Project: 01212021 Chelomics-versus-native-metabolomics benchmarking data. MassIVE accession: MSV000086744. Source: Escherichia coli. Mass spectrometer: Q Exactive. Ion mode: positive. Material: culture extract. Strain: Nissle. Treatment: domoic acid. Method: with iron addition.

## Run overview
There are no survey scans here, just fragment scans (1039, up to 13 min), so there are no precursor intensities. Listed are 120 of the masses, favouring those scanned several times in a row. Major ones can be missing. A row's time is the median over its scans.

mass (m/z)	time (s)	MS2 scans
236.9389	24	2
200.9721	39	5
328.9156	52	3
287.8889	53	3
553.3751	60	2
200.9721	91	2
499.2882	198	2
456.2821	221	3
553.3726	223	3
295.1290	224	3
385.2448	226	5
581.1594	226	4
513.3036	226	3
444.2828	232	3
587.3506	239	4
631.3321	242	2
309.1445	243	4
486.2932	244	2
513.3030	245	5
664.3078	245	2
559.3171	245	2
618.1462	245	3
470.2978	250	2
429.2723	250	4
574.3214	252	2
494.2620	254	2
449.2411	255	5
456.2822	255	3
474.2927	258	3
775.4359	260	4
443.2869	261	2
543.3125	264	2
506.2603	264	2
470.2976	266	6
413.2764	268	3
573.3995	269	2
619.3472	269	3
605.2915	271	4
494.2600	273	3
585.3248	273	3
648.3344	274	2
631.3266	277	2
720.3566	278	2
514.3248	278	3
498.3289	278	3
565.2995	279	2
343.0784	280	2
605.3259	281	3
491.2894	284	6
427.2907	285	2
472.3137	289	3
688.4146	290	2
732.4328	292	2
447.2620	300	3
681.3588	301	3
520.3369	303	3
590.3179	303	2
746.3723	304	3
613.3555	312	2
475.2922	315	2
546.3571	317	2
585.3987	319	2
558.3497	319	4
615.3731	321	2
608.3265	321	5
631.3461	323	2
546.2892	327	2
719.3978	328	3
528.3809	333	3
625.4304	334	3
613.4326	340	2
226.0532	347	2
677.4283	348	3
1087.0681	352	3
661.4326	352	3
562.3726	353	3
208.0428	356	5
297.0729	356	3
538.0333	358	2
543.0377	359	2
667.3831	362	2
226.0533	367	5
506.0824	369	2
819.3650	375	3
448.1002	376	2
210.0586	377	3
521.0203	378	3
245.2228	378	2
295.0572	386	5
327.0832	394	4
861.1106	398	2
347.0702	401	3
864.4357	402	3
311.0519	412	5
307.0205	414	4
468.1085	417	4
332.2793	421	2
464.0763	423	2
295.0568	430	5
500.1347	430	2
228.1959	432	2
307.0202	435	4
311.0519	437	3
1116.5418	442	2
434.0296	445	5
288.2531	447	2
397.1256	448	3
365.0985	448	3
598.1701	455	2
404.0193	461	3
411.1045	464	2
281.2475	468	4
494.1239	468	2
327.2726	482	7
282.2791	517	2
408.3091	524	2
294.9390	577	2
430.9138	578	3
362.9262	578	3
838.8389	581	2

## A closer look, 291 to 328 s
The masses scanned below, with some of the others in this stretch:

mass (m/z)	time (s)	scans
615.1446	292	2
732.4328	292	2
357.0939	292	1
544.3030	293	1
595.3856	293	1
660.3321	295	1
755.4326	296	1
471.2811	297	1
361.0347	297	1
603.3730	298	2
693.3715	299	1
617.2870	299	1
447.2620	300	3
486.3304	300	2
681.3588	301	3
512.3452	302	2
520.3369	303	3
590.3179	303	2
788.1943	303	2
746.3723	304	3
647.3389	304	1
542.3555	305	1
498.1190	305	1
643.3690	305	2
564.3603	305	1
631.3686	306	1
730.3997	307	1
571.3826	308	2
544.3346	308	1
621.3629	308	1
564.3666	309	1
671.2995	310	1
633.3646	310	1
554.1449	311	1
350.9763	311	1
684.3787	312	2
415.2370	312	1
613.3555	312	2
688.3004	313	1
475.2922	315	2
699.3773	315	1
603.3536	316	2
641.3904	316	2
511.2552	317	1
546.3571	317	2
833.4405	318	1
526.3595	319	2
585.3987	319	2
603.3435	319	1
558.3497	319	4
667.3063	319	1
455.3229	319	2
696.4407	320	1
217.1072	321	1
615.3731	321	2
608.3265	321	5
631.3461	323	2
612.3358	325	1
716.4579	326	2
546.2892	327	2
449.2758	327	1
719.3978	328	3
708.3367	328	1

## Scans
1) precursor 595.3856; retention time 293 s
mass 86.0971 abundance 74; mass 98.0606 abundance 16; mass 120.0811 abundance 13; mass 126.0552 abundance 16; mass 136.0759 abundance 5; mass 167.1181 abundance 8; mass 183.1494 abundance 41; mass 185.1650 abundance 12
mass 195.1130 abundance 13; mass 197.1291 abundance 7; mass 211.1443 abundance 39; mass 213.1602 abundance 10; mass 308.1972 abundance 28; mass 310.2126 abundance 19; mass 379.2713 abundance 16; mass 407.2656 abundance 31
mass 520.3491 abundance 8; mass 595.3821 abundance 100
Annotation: Low-mass fragments fit 126.0552 C6H8NO2+, 120.0811 C8H10N+, 98.0606 C5H8NO+, 86.0971 C5H12N+. Possible markers: 120.0811 (phenylalanine immonium), 86.0971 (leucine or isoleucine immonium).

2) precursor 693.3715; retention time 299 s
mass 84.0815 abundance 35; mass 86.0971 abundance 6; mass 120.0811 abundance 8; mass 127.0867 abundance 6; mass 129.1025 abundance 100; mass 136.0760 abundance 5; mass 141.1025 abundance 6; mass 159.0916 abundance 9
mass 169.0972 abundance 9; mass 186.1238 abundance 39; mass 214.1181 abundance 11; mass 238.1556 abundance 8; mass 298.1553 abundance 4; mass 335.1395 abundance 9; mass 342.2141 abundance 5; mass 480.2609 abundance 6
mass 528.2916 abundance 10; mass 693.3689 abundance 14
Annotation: Low-mass fragments fit 159.0916 C10H11N2+, 141.1025 C7H13N2O+, 129.1025 C6H13N2O+, 120.0811 C8H10N+, 86.0971 C5H12N+, 84.0815 C5H10N+. Possible markers: 84.0815 (lysine or pipecolate immonium).

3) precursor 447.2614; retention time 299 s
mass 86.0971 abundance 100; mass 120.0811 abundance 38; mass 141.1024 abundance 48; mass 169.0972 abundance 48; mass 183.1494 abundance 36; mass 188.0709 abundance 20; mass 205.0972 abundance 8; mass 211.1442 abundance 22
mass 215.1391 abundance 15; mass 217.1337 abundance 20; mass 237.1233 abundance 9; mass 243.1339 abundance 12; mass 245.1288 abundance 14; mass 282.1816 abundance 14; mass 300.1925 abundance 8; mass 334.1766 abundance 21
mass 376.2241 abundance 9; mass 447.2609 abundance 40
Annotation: C23H35N4O5+; most likely C23H34N4O5 as [M+H]+. No structure assigned.
Annotated peaks: 447.2609: precursor; 376.2241: C20H30N3O4+ (C3H5NO lost); 334.1766: C17H24N3O4+; 300.1925: C14H26N3O4+; 282.1816: C14H24N3O3+; 245.1288: C14H17N2O2+; 243.1339: C11H19N2O4+; 237.1233: C12H17N2O3+; 217.1337: C13H17N2O+; 215.1391: C10H19N2O3+; 211.1442: C11H19N2O2+; 205.0972: C11H13N2O2+; 188.0709: C11H10NO2+; 183.1494: C10H19N2O+; 169.0972: C8H13N2O2+; 141.1024: C7H13N2O+; 120.0811: C8H10N+; 86.0971: C5H12N+

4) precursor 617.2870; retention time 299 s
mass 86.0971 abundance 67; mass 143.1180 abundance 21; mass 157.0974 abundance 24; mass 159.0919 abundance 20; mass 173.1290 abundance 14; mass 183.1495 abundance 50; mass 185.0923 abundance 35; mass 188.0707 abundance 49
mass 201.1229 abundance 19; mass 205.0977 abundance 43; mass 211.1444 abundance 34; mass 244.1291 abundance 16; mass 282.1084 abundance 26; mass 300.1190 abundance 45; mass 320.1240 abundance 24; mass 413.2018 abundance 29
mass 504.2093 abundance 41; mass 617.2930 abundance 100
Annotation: Low-mass fragments fit 173.1290 C8H17N2O2+, 159.0919 C10H11N2+, 157.0974 C7H13N2O2+, 86.0971 C5H12N+. Possible markers: 159.0919 (tryptophan immonium), 86.0971 (leucine or isoleucine immonium).

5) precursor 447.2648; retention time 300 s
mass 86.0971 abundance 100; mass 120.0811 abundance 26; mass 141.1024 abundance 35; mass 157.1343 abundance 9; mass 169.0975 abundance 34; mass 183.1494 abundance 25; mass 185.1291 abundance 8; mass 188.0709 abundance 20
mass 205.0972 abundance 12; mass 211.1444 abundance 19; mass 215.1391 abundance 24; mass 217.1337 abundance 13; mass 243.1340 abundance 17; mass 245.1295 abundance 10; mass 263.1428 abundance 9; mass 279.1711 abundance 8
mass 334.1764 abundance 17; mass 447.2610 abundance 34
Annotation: Ranked ion formulas (unconfirmed): C28H35N2O3+, score 0.51. Top candidate: [M+H]+ of C28H34N2O3. Assuming C28H35N2O3+: fragments: 279.1711 C15H23N2O3+, 263.1428 C19H19O+, 245.1295 C14H17N2O2+, 217.1337 C13H17N2O+, 215.1391 C10H19N2O3+, 211.1444 C11H19N2O2+, 205.0972 C11H13N2O2+, 188.0709 C11H10NO2+, 185.1291 C9H17N2O2+, 183.1494 C10H19N2O+, 169.0975 C8H13N2O2+, 157.1343 C8H17N2O+, 141.1024 C7H13N2O+, 120.0811 C8H10N+, 86.0971 C5H12N+.

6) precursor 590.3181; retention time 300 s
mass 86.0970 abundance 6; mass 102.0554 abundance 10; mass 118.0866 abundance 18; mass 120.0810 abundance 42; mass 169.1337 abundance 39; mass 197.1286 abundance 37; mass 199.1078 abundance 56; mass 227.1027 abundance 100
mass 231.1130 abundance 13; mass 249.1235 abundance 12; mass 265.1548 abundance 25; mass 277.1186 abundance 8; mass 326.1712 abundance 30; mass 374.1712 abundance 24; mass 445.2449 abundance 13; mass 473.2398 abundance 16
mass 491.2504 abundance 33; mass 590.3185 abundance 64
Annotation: C29H44N5O8+; most likely C29H43N5O8 as [M+H]+. No structure assigned.
Possible structures for C29H43N5O8 [M+H]+ (probability): CC(C)C(N)C(=O)N1CCCC1C(=O)NC(CCC(=O)O)C(=O)NC(Cc1ccccc1)C(=O)NC(C(=O)O)C(C)C (in silico) (0.21); something else (0.79)
Annotated peaks: 590.3185: precursor; 491.2504: C24H35N4O7+ (C5H9NO lost); 473.2398: C24H33N4O6+; 445.2449: C23H33N4O5+; 374.1712: C19H24N3O5+; 326.1712: C15H24N3O5+; 277.1186: C14H17N2O4+; 265.1548: C14H21N2O3+; 249.1235: C13H17N2O3+; 231.1130: C13H15N2O2+; 227.1027: C10H15N2O4+; 199.1078: C9H15N2O3+; 197.1286: C10H17N2O2+; 169.1337: C9H17N2O+; 120.0810: C8H10N+; 118.0866: C5H12NO2+; 102.0554: C4H8NO2+; 86.0970: C5H12N+

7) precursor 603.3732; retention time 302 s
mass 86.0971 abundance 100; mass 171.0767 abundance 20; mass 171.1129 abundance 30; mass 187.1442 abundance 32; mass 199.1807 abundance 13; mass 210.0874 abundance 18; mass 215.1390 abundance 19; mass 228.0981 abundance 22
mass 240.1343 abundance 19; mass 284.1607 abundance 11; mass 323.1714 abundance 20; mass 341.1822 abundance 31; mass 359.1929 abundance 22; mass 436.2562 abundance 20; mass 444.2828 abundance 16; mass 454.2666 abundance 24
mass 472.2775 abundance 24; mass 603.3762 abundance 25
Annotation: C27H51N6O9+; most likely C27H50N6O9 as [M+H]+. No structure assigned.
Annotated peaks: 603.3762: precursor; 472.2775: C21H38N5O7+; 454.2666: C21H36N5O6+; 444.2828: C20H38N5O6+; 436.2562: C20H38NO9+; 359.1929: C15H27N4O6+; 284.1607: C13H22N3O4+; 240.1343: C11H18N3O3+; 228.0981: C9H14N3O4+; 215.1390: C10H19N2O3+; 210.0874: C9H12N3O3+; 199.1807: C11H23N2O+; 187.1442: C9H19N2O2+; 171.1129: C8H15N2O2+; 171.0767: C7H11N2O3+; 86.0971: C5H12N+

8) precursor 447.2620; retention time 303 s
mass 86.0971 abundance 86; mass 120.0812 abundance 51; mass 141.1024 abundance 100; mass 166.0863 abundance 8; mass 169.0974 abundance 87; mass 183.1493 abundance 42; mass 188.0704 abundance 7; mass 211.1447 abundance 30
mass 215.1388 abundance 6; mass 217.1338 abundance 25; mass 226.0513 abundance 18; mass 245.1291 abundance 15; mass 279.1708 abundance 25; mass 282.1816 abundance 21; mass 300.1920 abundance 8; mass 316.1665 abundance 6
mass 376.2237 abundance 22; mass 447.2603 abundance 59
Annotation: C23H35N4O5+; most likely C23H34N4O5 as [M+H]+. No structure assigned. Likely class: Polypeptides.
Annotated peaks: 447.2603: precursor; 376.2237: C20H30N3O4+ (C3H5NO lost); 316.1665: C17H22N3O3+; 300.1920: C14H26N3O4+; 282.1816: C14H24N3O3+; 279.1708: C15H23N2O3+; 245.1291: C14H17N2O2+; 226.0513: C13H8NO3+; 217.1338: C13H17N2O+; 215.1388: C10H19N2O3+; 211.1447: C11H19N2O2+; 188.0704: C11H10NO2+; 183.1493: C10H19N2O+; 169.0974: C8H13N2O2+; 166.0863: C9H12NO2+; 141.1024: C7H13N2O+; 120.0812: C8H10N+; 86.0971: C5H12N+

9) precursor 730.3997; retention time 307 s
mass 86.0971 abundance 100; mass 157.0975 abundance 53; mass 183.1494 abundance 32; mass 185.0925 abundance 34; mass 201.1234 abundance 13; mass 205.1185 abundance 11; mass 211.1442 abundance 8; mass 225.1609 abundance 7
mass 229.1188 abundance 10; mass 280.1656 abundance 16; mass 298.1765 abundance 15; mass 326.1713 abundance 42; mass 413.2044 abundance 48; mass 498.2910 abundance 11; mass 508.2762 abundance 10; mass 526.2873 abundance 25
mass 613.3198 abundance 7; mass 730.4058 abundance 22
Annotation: Low-mass fragments fit 157.0975 C7H13N2O2+, 86.0971 C5H12N+. Possible markers: 86.0971 (leucine or isoleucine immonium).

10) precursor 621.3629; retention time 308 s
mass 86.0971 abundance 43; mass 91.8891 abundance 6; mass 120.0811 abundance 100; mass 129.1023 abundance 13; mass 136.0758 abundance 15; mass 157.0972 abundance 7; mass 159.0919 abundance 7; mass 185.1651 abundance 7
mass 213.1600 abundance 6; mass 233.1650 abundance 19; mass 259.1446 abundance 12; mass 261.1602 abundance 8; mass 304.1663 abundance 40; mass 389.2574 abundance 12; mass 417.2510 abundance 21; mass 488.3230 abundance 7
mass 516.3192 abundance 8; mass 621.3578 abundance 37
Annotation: Best ion formula, uncertain: C35H49N4O6+.
Annotated peaks: 417.2510: C22H33N4O4+; 304.1663: C16H22N3O3+; 261.1602: C15H21N2O2+; 259.1446: C15H19N2O2+; 233.1650: C14H21N2O+; 213.1600: C11H21N2O2+; 185.1651: C10H21N2O+; 159.0919: C10H11N2+; 157.0972: C7H13N2O2+; 136.0758: C8H10NO+; 129.1023: C6H13N2O+; 120.0811: C8H10N+; 86.0971: C5H12N+

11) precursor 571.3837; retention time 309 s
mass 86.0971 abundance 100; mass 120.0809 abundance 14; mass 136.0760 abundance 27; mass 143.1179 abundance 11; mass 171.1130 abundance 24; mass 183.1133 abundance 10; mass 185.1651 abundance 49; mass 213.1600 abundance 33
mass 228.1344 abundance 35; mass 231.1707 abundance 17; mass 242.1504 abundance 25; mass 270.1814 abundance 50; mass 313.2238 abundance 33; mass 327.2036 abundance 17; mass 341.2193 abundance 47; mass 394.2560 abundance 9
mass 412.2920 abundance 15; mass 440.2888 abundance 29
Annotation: C27H51N6O7+; most likely C27H50N6O7 as [M+H]+. No structure assigned. Likely class: Carboxylic acids and derivatives.
Annotated peaks: 440.2888: C21H38N5O5+; 412.2920: C20H38N5O4+; 394.2560: C17H36N3O7+; 341.2193: C16H29N4O4+; 327.2036: C15H27N4O4+; 313.2238: C15H29N4O3+; 270.1814: C13H24N3O3+; 242.1504: C11H20N3O3+; 231.1707: C11H23N2O3+; 228.1344: C10H18N3O3+; 213.1600: C11H21N2O2+; 185.1651: C10H21N2O+; 183.1133: C9H15N2O2+; 171.1130: C8H15N2O2+; 143.1179: C7H15N2O+; 136.0760: C8H10NO+; 120.0809: C8H10N+; 86.0971: C5H12N+

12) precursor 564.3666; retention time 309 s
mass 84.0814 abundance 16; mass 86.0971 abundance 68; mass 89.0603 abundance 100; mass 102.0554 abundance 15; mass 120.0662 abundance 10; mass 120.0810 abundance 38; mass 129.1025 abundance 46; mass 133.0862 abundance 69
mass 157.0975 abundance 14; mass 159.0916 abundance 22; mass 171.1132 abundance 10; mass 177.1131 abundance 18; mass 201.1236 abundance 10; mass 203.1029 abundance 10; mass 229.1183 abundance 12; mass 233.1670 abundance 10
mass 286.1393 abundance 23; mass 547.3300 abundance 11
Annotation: Low-mass fragments fit 171.1132 C8H15N2O2+, 159.0916 C10H11N2+, 157.0975 C7H13N2O2+, 133.0862 C6H13O3+, 129.1025 C6H13N2O+, 120.0810 C8H10N+, 120.0662 C4H10NO3+, 102.0554 C4H8NO2+, 89.0603 C4H9O2+, 86.0971 C5H12N+, 84.0814 C5H10N+. Possible markers: 159.0916 (tryptophan immonium), 133.0862 (polyethylene glycol unit), 120.0810 (phenylalanine immonium).

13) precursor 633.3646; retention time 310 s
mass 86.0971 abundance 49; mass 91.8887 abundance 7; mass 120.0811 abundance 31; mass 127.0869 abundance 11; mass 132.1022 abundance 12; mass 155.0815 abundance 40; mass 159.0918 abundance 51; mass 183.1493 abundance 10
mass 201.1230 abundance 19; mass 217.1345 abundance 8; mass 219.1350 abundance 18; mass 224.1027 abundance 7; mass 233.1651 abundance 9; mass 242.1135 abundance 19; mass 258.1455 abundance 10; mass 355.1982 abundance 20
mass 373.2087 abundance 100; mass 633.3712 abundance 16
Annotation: Low-mass fragments fit 159.0918 C10H11N2+, 132.1022 C6H14NO2+, 127.0869 C6H11N2O+, 120.0811 C8H10N+, 86.0971 C5H12N+. Possible markers: 159.0918 (tryptophan immonium), 120.0811 (phenylalanine immonium), 86.0971 (leucine or isoleucine immonium).

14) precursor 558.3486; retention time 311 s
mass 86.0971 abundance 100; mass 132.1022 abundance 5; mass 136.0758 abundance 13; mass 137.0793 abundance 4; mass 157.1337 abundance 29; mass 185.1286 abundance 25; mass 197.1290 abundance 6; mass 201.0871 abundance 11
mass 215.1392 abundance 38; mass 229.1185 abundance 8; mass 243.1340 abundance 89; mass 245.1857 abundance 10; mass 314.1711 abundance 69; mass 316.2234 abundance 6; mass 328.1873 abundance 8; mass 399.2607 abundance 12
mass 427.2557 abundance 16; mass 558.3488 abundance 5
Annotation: C26H48N5O8+; most likely C26H47N5O8 as [M+H]+. No structure assigned.
Annotated peaks: 558.3488: precursor; 427.2557: C20H35N4O6+; 399.2607: C19H35N4O5+; 328.1873: C15H26N3O5+; 316.2234: C15H30N3O4+; 314.1711: C14H24N3O5+; 243.1340: C11H19N2O4+; 229.1185: C10H17N2O4+; 215.1392: C10H19N2O3+; 201.0871: C8H13N2O4+; 197.1290: C10H17N2O2+; 185.1286: C9H17N2O2+; 157.1337: C8H17N2O+; 136.0758: C8H10NO+; 132.1022: C6H14NO2+; 86.0971: C5H12N+

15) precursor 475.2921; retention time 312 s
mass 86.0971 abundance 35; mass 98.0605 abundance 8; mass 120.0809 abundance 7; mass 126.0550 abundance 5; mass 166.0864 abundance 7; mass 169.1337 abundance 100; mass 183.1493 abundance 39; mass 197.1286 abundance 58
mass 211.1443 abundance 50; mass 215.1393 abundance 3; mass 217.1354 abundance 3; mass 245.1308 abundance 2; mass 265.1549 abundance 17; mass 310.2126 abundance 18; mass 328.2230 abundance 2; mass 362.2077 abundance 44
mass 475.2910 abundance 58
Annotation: C25H39N4O5+; most likely C25H38N4O5 as [M+H]+. No structure assigned. Likely class: Polypeptides.
Possible structures for C25H38N4O5 [M+H]+ (probability): CC(C)CC(N)C(=O)N1CCCC1C(=O)NC(C(=O)NC(Cc1ccccc1)C(=O)O)C(C)C (in silico) (0.09); CCC(C)C(N)C(=O)N1CCCC1C(=O)NC(C(=O)NC(Cc1ccccc1)C(=O)O)C(C)C (in silico) (0.08); something else (0.83)
Annotated peaks: 475.2910: precursor; 362.2077: C19H28N3O4+; 310.2126: C16H28N3O3+; 265.1549: C14H21N2O3+; 211.1443: C11H19N2O2+; 197.1286: C10H17N2O2+; 183.1493: C10H19N2O+; 169.1337: C9H17N2O+; 166.0864: C9H12NO2+; 126.0550: C6H8NO2+; 120.0809: C8H10N+; 98.0605: C5H8NO+; 86.0971: C5H12N+

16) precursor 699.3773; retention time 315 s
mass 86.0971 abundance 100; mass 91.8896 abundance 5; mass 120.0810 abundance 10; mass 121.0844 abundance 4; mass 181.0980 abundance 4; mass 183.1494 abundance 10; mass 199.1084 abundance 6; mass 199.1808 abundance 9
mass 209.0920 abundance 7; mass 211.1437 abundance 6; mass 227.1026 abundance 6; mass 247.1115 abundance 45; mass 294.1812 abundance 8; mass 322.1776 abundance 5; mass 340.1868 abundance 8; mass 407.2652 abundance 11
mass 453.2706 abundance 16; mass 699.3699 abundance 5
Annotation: Low-mass fragments fit 120.0810 C8H10N+, 86.0971 C5H12N+. Possible markers: 86.0971 (leucine or isoleucine immonium).

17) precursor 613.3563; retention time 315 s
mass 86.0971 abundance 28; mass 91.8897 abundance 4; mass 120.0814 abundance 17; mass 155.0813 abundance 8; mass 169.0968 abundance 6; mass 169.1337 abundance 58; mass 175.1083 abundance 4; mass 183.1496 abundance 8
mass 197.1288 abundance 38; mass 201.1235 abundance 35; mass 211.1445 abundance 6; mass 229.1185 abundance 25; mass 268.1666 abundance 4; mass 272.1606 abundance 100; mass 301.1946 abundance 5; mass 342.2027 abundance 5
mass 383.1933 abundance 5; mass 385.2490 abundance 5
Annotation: C28H49N6O9+; most likely C28H48N6O9 as [M+H]+. No structure assigned.
Annotated peaks: 385.2490: C23H33N2O3+; 383.1933: C17H27N4O6+; 342.2027: C16H28N3O5+; 272.1606: C12H22N3O4+; 268.1666: C13H22N3O3+; 229.1185: C10H17N2O4+; 211.1445: C11H19N2O2+; 201.1235: C9H17N2O3+; 197.1288: C10H17N2O2+; 183.1496: C10H19N2O+; 175.1083: C7H15N2O3+; 169.1337: C9H17N2O+; 169.0968: C8H13N2O2+; 155.0813: C7H11N2O2+; 120.0814: C8H10N+; 86.0971: C5H12N+

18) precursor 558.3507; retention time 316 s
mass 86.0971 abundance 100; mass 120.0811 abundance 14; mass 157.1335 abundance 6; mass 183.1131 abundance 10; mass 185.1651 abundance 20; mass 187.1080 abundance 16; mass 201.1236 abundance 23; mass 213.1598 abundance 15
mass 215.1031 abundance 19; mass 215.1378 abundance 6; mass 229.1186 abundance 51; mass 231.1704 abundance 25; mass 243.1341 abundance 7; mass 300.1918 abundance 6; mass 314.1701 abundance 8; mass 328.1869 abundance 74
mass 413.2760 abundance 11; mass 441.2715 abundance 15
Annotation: C26H48N5O8+; most likely C26H47N5O8 as [M+H]+. No structure assigned.
Annotated peaks: 441.2715: C21H37N4O6+; 413.2760: C20H37N4O5+; 328.1869: C15H26N3O5+; 300.1918: C14H26N3O4+; 243.1341: C11H19N2O4+; 231.1704: C11H23N2O3+; 229.1186: C10H17N2O4+; 215.1031: C9H15N2O4+; 213.1598: C11H21N2O2+; 201.1236: C9H17N2O3+; 187.1080: C8H15N2O3+; 185.1651: C10H21N2O+; 183.1131: C9H15N2O2+; 157.1335: C8H17N2O+; 120.0811: C8H10N+; 86.0971: C5H12N+

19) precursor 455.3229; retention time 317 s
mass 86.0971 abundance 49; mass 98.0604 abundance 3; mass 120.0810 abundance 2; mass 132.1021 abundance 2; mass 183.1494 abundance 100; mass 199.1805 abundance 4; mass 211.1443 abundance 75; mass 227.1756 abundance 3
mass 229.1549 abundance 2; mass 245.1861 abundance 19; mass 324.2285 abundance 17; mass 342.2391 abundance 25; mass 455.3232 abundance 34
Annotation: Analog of diprotin A (CCC(C)C(N)C(=O)N1CCCC1C(=O)NC(C(=O)O)C(C)CC); mass difference +113.0841, +C6H11NO. (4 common, 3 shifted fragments) That gives C23H42N4O5 ([M+H]+). Reads as a leucine or isoleucine residue added. Treat the relationship as a lead only.
Annotated peaks: 455.3232: precursor; 342.2391: C17H32N3O4+; 324.2285: C17H30N3O3+; 245.1861: C12H25N2O3+; 229.1549: C11H21N2O3+; 211.1443: C11H19N2O2+; 199.1805: C11H23N2O+; 183.1494: C10H19N2O+; 132.1021: C6H14NO2+; 98.0604: C5H8NO+; 86.0971: C5H12N+

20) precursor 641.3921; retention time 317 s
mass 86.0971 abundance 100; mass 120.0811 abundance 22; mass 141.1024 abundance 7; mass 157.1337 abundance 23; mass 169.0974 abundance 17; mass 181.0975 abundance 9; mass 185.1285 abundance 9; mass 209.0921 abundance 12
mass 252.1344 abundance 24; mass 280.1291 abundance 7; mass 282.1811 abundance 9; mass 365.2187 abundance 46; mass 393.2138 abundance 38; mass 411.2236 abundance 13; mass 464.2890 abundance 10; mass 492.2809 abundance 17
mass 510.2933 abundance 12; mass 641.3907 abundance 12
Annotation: Low-mass fragments fit 120.0811 C8H10N+, 86.0971 C5H12N+. Possible markers: 120.0811 (phenylalanine immonium), 86.0971 (leucine or isoleucine immonium).

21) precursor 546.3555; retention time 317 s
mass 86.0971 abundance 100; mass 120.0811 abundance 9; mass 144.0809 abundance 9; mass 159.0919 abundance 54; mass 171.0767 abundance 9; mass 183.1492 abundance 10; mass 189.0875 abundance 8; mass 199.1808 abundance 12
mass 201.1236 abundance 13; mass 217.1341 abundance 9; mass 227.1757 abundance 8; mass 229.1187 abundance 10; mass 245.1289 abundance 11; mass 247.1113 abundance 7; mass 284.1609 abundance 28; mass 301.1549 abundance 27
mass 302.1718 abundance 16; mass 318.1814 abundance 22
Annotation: Low-mass fragments fit 171.0767 C7H11N2O3+, 159.0919 C10H11N2+, 144.0809 C10H10N+, 120.0811 C8H10N+, 86.0971 C5H12N+. Possible markers: 159.0919 (tryptophan immonium), 86.0971 (leucine or isoleucine immonium).

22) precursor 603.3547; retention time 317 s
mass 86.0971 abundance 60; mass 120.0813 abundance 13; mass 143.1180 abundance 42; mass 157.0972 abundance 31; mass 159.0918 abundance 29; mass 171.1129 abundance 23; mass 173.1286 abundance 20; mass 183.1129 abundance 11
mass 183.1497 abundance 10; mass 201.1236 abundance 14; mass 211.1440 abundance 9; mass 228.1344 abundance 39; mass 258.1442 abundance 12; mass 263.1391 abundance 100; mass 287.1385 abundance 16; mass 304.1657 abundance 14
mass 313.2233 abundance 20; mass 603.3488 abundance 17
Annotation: Low-mass fragments fit 159.0918 C10H11N2+, 120.0813 C8H10N+, 86.0971 C5H12N+. Possible markers: 159.0918 (tryptophan immonium), 86.0971 (leucine or isoleucine immonium).

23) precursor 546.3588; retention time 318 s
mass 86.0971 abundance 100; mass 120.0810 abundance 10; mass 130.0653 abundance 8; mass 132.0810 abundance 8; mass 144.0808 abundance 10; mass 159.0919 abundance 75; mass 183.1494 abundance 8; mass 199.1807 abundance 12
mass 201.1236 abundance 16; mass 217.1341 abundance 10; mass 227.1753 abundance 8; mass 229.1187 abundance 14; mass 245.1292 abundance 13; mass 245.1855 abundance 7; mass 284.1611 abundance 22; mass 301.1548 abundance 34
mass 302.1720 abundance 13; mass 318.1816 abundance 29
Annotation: Low-mass fragments fit 159.0919 C10H11N2+, 144.0808 C10H10N+, 132.0810 C9H10N+, 130.0653 C9H8N+, 120.0810 C8H10N+, 86.0971 C5H12N+. Possible markers: 159.0919 (tryptophan immonium), 86.0971 (leucine or isoleucine immonium).

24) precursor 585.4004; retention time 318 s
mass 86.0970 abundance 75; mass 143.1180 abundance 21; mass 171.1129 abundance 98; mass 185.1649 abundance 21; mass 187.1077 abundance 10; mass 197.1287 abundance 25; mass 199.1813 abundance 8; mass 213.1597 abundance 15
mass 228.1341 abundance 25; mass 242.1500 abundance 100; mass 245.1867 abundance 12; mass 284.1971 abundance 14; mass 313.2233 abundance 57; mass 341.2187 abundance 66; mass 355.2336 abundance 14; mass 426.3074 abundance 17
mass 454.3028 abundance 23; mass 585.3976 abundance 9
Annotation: C28H53N6O7+; most likely C28H52N6O7 as [M+H]+. No structure assigned.
Annotated peaks: 585.3976: precursor; 454.3028: C22H40N5O5+; 426.3074: C21H40N5O4+; 355.2336: C17H31N4O4+; 341.2187: C16H29N4O4+; 313.2233: C15H29N4O3+; 284.1971: C14H26N3O3+; 245.1867: C12H25N2O3+; 242.1500: C11H20N3O3+; 228.1341: C10H18N3O3+; 213.1597: C11H21N2O2+; 199.1813: C11H23N2O+; 197.1287: C10H17N2O2+; 187.1077: C8H15N2O3+; 185.1649: C10H21N2O+; 171.1129: C8H15N2O2+; 143.1180: C7H15N2O+; 86.0970: C5H12N+

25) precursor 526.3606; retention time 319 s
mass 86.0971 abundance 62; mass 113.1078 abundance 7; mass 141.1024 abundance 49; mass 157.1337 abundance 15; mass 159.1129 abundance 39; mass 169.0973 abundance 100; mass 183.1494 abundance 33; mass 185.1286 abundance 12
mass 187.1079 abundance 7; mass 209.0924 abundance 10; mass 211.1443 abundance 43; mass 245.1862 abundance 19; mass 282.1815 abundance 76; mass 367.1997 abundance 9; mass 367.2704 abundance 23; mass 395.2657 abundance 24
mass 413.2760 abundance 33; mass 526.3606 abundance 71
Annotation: C26H48N5O6+; most likely C26H47N5O6 as [M+H]+. No structure assigned.
Possible structures for C26H47N5O6 [M+H]+ (probability): CC(C)CC(N)C(=O)N1CCCC1C(=O)NC(C)C(=O)NC(CC(C)C)C(=O)NC(CC(C)C)C(=O)O (0.13); something else (0.87)
Annotated peaks: 526.3606: precursor; 413.2760: C20H37N4O5+; 395.2657: C20H35N4O4+; 367.2704: C19H35N4O3+; 367.1997: C17H27N4O5+; 282.1815: C14H24N3O3+; 245.1862: C12H25N2O3+; 211.1443: C11H19N2O2+; 209.0924: C10H13N2O3+; 187.1079: C8H15N2O3+; 185.1286: C9H17N2O2+; 183.1494: C10H19N2O+; 169.0973: C8H13N2O2+; 159.1129: C7H15N2O2+; 157.1337: C8H17N2O+; 141.1024: C7H13N2O+; 113.1078: C6H13N2+; 86.0971: C5H12N+

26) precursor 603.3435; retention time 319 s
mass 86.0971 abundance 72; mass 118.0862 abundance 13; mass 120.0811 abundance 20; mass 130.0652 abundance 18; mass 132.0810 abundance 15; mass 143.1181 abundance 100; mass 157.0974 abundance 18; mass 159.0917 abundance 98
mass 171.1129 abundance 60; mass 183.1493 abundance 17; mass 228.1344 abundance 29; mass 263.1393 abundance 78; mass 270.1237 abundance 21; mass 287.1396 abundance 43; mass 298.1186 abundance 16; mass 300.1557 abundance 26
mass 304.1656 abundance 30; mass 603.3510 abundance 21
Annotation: Low-mass fragments fit 159.0917 C10H11N2+, 157.0974 C7H13N2O2+, 132.0810 C9H10N+, 130.0652 C9H8N+, 120.0811 C8H10N+, 118.0862 C5H12NO2+, 86.0971 C5H12N+. Possible markers: 159.0917 (tryptophan immonium), 130.0652 (indole methylene), 120.0811 (phenylalanine immonium).

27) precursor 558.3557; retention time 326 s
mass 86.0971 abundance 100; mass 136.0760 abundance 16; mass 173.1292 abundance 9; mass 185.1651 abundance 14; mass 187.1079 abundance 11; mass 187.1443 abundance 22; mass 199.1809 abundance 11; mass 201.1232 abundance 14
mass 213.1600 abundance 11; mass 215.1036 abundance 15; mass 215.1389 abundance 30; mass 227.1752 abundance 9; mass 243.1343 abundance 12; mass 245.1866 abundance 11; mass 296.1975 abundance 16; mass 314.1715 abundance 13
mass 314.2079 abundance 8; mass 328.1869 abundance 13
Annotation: Best ion formula, uncertain: C27H54NNaO7P+. The call may need more than this one scan.

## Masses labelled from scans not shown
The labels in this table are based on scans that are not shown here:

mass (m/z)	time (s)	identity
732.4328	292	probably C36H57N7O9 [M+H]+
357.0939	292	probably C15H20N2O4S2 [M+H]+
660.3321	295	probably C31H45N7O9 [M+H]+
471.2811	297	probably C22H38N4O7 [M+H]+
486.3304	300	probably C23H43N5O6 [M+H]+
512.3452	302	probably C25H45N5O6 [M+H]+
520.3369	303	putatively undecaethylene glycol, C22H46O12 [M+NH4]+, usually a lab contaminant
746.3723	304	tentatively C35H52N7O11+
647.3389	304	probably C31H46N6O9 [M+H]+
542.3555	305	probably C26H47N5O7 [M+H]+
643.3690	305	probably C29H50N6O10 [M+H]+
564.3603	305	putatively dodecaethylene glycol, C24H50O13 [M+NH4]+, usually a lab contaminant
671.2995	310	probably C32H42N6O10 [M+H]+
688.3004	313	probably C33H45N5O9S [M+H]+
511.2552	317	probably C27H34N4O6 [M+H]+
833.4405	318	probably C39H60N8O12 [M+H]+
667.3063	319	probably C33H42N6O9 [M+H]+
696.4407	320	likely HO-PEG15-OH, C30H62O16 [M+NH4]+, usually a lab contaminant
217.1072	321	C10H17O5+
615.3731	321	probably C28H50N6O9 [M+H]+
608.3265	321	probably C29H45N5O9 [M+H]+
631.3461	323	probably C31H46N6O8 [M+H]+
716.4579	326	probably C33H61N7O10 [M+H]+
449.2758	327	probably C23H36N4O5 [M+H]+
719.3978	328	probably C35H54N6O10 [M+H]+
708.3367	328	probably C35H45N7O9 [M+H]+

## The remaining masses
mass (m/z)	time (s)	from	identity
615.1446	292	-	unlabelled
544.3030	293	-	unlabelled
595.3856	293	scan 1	unlabelled
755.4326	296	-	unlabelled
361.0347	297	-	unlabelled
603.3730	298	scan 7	probably C27H50N6O9 [M+H]+
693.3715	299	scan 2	unlabelled
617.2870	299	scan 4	unlabelled
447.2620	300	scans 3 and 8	probably C23H34N4O5 [M+H]+
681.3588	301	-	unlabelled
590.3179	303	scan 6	probably C29H43N5O8 [M+H]+
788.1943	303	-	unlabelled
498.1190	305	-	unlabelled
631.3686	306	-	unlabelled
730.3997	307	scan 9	unlabelled
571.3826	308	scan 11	probably C27H50N6O7 [M+H]+
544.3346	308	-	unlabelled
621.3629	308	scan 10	tentatively C35H49N4O6+
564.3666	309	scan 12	unlabelled
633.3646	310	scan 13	unlabelled
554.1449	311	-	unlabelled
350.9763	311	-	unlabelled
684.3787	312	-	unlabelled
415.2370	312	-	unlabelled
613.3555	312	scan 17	probably C28H48N6O9 [M+H]+
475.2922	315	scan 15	probably C25H38N4O5 [M+H]+
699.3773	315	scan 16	unlabelled
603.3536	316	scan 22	unlabelled
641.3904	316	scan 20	unlabelled
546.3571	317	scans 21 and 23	unlabelled
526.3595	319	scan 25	probably C26H47N5O6 [M+H]+
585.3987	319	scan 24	probably C28H52N6O7 [M+H]+
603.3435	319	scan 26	unlabelled
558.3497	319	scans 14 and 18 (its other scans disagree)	probably C26H47N5O8 [M+H]+
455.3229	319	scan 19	probably C23H42N4O5 [M+H]+
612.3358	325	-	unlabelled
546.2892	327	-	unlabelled